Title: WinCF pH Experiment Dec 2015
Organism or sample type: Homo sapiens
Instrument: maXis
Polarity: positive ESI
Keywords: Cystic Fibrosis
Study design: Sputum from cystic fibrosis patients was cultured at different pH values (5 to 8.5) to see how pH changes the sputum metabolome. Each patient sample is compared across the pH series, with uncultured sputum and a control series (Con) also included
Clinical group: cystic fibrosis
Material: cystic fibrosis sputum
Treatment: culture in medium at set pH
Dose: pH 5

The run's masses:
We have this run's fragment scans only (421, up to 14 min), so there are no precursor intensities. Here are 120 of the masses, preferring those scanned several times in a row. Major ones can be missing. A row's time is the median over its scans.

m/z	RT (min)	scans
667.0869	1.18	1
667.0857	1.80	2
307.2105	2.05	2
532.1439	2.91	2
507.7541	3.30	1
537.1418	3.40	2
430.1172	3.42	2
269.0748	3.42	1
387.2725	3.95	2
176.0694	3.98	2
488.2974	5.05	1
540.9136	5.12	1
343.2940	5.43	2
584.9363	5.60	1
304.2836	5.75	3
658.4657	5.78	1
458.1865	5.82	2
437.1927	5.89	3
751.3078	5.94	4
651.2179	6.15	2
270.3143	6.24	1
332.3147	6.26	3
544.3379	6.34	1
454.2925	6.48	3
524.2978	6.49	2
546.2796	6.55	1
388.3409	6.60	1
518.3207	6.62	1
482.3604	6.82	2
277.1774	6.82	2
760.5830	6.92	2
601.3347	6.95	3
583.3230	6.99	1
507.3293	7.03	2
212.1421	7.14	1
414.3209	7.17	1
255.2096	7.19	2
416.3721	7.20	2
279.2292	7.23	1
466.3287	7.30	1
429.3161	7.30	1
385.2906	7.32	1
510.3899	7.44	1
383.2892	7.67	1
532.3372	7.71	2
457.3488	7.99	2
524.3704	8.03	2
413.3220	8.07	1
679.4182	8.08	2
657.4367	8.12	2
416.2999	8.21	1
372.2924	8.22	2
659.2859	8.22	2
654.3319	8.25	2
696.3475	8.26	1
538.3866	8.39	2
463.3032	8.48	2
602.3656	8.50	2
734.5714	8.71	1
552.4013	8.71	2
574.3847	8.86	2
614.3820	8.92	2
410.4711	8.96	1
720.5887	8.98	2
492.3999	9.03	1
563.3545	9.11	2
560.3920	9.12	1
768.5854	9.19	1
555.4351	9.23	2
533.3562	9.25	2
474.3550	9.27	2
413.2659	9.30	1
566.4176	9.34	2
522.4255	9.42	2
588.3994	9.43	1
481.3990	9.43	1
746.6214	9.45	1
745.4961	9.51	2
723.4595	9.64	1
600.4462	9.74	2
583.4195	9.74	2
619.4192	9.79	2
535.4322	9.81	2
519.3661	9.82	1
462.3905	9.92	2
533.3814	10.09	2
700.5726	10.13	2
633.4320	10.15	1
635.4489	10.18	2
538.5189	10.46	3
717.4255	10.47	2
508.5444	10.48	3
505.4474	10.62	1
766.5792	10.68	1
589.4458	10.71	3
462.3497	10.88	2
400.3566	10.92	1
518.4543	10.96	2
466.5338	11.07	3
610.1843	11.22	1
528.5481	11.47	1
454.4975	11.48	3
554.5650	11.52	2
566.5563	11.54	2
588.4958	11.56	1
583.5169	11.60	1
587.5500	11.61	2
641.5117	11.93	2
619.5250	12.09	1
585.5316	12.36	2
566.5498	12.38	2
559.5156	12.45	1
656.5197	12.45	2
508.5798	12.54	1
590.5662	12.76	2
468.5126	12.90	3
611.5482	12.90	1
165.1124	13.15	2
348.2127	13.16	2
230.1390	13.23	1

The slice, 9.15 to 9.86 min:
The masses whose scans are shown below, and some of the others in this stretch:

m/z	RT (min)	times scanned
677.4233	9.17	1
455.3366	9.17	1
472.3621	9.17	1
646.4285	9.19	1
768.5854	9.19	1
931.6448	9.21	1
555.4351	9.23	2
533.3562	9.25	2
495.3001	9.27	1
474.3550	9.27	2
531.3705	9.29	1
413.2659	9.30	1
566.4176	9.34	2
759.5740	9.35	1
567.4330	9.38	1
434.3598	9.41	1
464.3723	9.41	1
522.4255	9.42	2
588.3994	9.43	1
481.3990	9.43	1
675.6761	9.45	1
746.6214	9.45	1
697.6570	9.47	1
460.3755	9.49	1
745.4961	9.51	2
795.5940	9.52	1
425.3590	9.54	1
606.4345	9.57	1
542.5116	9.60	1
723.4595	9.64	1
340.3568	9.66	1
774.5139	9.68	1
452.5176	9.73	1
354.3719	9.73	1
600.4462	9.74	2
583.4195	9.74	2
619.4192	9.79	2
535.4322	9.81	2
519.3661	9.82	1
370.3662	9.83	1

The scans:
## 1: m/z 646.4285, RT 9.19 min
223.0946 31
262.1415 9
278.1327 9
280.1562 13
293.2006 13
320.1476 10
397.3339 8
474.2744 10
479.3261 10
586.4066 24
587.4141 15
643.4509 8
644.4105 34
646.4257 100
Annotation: Mass differences fit C2H4O2 to 586.4066.

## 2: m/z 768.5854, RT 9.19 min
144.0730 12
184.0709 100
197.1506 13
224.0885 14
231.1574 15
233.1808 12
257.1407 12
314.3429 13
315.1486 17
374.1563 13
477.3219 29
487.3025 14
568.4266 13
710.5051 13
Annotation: Best ion formula, uncertain: C44H83NO7P+.

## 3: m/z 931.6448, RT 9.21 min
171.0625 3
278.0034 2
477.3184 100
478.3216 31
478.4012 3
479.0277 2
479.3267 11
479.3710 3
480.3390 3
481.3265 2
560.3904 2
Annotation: Best ion formula, uncertain: C52H92NaO12+. Estimated probability 0.66.

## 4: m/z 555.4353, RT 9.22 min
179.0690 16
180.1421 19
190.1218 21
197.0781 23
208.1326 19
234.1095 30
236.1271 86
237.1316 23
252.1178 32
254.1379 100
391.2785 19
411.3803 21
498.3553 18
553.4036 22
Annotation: No annotation.

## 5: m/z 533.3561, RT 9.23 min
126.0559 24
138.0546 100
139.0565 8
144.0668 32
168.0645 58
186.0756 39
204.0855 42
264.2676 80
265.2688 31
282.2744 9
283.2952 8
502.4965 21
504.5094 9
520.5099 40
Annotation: Best ion formula, uncertain: C30H49N2O6+. Estimated probability 0.82.
Fragment ions: 138.0546 C7H8NO2+; 144.0668 C9H8N2+•; 168.0645 C8H10NO3+; 186.0756 C8H12NO4+; 204.0855 C8H14NO5+; 264.2676 C18H34N+

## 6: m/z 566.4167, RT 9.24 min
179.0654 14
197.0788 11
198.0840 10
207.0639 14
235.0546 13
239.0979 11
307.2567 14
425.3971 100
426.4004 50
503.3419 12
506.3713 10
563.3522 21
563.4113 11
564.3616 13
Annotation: lysophosphatidylethanolamine; LPE 24:0; C29H60NO7P; [M+H]+.
Fragment ions: 197.0788 C10H13O4+; 207.0639 C11H11O4+; 425.3971 C27H53O3+

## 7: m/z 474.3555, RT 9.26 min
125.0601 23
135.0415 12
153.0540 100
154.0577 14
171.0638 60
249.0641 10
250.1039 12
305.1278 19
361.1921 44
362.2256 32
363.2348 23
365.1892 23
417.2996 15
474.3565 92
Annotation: Best ion formula, uncertain: C29H48NO4+. Estimated probability 0.80.
Fragment ions: 125.0601 C7H9O2+; 153.0540 C8H9O3+; 171.0638 C8H11O4+; 417.2996 C26H41O4+; 474.3565 C29H48NO4+ (precursor)

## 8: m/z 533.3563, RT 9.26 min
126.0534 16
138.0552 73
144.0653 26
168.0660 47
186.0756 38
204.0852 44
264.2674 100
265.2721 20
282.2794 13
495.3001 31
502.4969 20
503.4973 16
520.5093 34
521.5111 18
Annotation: Best ion formula, uncertain: C30H49N2O6+. A better scan would help confirm this. Estimated probability 0.81.
Fragment ions: 126.0534 C6H8NO2+; 138.0552 C7H8NO2+; 144.0653 C6H10NO3+; 168.0660 C8H10NO3+; 186.0756 C8H12NO4+; 204.0852 C8H14NO5+; 264.2674 C18H34N+; 282.2794 C18H36NO+

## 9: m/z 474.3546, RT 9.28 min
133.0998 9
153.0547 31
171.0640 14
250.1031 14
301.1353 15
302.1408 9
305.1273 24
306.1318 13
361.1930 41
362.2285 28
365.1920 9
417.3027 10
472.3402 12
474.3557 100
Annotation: Best ion formula, uncertain: C29H48NO4+.

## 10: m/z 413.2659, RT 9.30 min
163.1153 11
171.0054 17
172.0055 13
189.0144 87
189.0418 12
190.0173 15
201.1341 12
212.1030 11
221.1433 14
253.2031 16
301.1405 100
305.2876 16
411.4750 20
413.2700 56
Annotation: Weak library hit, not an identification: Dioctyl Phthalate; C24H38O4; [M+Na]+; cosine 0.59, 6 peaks.

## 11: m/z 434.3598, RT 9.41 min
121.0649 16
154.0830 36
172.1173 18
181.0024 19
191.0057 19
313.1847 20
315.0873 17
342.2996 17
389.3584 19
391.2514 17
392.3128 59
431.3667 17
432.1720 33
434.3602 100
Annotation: Best ion formula, uncertain: C27H48NO3+. Some main peaks are unassigned, so the spectrum may be mixed.

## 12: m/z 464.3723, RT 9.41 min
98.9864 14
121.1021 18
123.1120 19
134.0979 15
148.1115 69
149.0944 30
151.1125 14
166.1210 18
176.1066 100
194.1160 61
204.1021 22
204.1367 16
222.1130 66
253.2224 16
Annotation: Tentative formulas, best first: C28H50NO4+ 0.61. Top candidate: [M+H]+ of C28H49NO4. If C28H50NO4+: peaks explained: 222.1130 C12H16NO3+, 204.1367 C13H18NO+, 204.1021 C12H14NO2+, 194.1160 C11H16NO2+, 176.1066 C11H14NO+, 166.1210 C10H16NO+, 149.0944 C10H13O+, 148.1115 C10H14N+.

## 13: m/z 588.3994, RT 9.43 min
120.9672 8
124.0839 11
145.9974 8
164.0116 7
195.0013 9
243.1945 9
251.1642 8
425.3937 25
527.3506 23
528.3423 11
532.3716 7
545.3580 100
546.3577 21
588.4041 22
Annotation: Tentatively the lipid LPE 24:0 (C29H60NO7P, [M+Na]+). Estimated probability 0.58.
Fragment ions: 120.9672 C2H2O4P+; 145.9974 C2H6NNaO3P+; 195.0013 C3H9NaO6P+; 243.1945 C14H27O3+; 251.1642 C15H23O3+; 528.3423 C26H52NNaO6P+; 545.3580 C27H55NaO7P+; 588.4041 C29H60NNaO7P+ (precursor)

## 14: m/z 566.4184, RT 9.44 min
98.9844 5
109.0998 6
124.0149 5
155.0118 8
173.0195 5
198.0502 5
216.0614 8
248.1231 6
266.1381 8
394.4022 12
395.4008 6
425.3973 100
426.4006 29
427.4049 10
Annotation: Likely the lipid LPE 24:0 (C29H60NO7P, [M+H]+). Estimated probability 0.76.
Fragment ions: 98.9844 H4O4P+; 109.0998 C8H13+; 124.0149 C2H7NO3P+; 173.0195 C3H10O6P+; 216.0614 C5H15NO6P+; 266.1381 C14H20NO4+; 394.4022 C26H52NO+; 425.3973 C27H53O3+

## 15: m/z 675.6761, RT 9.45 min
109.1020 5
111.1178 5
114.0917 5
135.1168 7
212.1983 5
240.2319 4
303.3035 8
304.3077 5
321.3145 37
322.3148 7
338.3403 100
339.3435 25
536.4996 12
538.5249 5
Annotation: Composition C44H87N2O2+; not identified further. Estimated probability 0.99. Class: Fatty Acyls.
Fragment ions: 114.0917 C6H12NO+; 135.1168 C10H15+; 240.2319 C15H30NO+; 303.3035 C22H39+; 321.3145 C22H41O+; 338.3403 C22H44NO+

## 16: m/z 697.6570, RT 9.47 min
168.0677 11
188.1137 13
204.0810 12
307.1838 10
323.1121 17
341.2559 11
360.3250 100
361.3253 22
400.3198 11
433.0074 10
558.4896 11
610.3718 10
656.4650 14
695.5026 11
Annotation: Best ion formula, uncertain: C44H86N2NaO2+. Another ion of the same compound would help confirm this.

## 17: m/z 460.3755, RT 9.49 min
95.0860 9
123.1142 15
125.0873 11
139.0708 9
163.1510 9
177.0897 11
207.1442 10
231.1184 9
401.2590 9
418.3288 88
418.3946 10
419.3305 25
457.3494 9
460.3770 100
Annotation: Best ion formula, uncertain: C29H50NO3+.

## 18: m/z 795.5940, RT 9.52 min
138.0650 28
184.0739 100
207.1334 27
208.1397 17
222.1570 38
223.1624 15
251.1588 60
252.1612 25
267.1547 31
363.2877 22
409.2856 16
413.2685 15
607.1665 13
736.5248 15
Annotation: Mass differences fit C3H9N to 736.5248. Small ions: 138.0650 C6H8N3O+.

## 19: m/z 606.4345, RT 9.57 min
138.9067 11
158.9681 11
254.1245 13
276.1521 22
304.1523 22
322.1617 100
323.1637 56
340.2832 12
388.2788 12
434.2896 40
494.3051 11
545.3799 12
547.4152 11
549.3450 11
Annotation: Not annotated.

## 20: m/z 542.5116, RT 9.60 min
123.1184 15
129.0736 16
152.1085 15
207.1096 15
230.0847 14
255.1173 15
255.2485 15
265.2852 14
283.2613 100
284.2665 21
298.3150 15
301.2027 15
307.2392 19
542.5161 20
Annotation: Best ion formula, uncertain: C33H68NO4+. Some main peaks are unassigned, so the spectrum may be mixed.

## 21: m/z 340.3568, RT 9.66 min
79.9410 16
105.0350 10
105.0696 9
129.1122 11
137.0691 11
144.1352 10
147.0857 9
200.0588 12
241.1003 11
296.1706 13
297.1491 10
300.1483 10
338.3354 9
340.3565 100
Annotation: Best ion formula, uncertain: C22H46NO+. A better scan would help confirm this.

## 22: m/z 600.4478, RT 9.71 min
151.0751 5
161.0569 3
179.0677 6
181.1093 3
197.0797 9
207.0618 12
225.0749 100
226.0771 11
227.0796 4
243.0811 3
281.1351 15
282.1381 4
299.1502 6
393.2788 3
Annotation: C33H62NO8+; most likely C33H58O8 as [M+NH4]+. No structure assigned. Estimated probability 0.78.
Fragment ions: 151.0751 C9H11O2+; 197.0797 C10H13O4+; 225.0749 C11H13O5+

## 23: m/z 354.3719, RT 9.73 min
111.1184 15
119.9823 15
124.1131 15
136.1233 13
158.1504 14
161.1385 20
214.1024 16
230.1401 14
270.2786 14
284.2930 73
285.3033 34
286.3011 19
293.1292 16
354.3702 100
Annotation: Best ion formula, uncertain: C23H48NO+.

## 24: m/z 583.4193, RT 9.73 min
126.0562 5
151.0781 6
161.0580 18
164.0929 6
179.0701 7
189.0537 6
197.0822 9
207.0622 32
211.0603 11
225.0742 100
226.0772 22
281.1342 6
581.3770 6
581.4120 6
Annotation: Appears at about the same time as scan 22, and together they fit one molecule, C33H58O8, as [M+NH4]+ there and [M+H]+ here. The ion is then C33H59O8+.
Fragment ions: 161.0580 C10H9O2+; 179.0701 C10H11O3+; 189.0537 C11H9O3+; 211.0603 C10H11O5+; 225.0742 C11H13O5+

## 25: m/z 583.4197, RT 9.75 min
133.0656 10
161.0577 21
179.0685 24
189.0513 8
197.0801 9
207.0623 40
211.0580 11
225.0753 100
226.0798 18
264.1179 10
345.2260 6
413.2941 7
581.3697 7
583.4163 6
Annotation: Elutes with scan 22, and together they fit one molecule, C33H58O8, as [M+NH4]+ there and [M+H]+ here. That would make the ion C33H59O8+.
Fragment ions: 179.0685 C10H11O3+; 197.0801 C10H13O4+; 211.0580 C10H11O5+; 225.0753 C11H13O5+; 345.2260 C18H33O6+; 583.4163 C33H59O8+ (precursor)

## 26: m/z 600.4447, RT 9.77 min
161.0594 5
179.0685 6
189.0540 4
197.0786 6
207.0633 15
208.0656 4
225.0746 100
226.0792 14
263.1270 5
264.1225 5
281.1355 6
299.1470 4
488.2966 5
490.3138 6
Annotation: C33H62NO8+; most likely C33H58O8 as [M+NH4]+. No structure assigned. Estimated probability 0.78. Class: Carboxylic acids and derivatives.
Fragment ions: 161.0594 C10H9O2+; 179.0685 C10H11O3+; 189.0540 C11H9O3+; 207.0633 C11H11O4+; 225.0746 C11H13O5+; 263.1270 C15H19O4+; 264.1225 C14H18NO4+; 281.1355 C15H21O5+; 299.1470 C15H23O6+

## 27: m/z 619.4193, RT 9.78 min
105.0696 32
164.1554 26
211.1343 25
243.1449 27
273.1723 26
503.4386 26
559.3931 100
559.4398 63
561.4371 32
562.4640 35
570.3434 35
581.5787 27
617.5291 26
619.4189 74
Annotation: Small ions: 105.0696 C8H9+.

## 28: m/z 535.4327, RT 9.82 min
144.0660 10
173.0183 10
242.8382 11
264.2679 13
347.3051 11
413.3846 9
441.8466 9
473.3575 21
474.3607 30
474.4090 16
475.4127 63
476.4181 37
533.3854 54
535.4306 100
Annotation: Mass differences fit C2H4O2 to 475.4127.

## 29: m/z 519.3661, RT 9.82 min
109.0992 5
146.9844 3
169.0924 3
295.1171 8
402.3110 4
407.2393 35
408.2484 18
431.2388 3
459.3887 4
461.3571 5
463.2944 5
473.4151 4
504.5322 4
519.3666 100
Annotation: No confident match or formula.

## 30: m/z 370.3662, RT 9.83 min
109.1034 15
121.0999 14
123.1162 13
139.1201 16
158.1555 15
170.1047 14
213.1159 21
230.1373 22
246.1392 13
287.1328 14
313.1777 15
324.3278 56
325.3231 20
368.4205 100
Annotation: Best ion formula, uncertain: C23H48NO2+. Some main peaks are unassigned, so the spectrum may be mixed.

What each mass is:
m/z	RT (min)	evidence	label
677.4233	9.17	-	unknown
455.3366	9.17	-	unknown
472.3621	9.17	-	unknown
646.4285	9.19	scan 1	unknown
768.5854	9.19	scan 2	tentatively C44H83NO7P+
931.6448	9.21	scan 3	tentatively C52H92NaO12+
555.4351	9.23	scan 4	unknown
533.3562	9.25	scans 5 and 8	tentatively C30H49N2O6+
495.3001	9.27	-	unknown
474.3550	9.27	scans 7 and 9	tentatively C29H48NO4+
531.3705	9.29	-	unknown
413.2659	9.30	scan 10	unknown
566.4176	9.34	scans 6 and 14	LPE 24:0, C29H60NO7P [M+H]+
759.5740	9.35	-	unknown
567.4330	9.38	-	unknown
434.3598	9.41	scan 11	tentatively C27H48NO3+ (the spectrum may be mixed)
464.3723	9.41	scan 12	unknown
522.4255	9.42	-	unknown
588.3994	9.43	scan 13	tentatively LPE 24:0, C29H60NO7P [M+Na]+
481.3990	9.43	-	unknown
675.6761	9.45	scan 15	C44H87N2O2+
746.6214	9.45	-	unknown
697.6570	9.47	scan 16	tentatively C44H86N2NaO2+
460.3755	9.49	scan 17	tentatively C29H50NO3+
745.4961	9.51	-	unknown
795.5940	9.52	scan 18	unknown
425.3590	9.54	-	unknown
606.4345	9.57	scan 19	unknown
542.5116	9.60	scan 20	tentatively C33H68NO4+ (the spectrum may be mixed)
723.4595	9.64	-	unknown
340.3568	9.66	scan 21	tentatively C22H46NO+
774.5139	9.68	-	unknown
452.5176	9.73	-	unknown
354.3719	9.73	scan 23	tentatively C23H48NO+
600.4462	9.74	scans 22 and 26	probably C33H58O8 [M+NH4]+
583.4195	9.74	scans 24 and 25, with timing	probably [M+H]+ of the molecule that gives 600.4462 (C33H58O8)
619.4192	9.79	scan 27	unknown
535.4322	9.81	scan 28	unknown
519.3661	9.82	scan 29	unknown
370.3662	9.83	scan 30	tentatively C23H48NO2+ (the spectrum may be mixed)

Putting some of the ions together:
- At 9.74 min, 2 masses probably come from one molecule, C33H58O8: 600.4462 [M+NH4]+ and 583.4195 [M+H]+.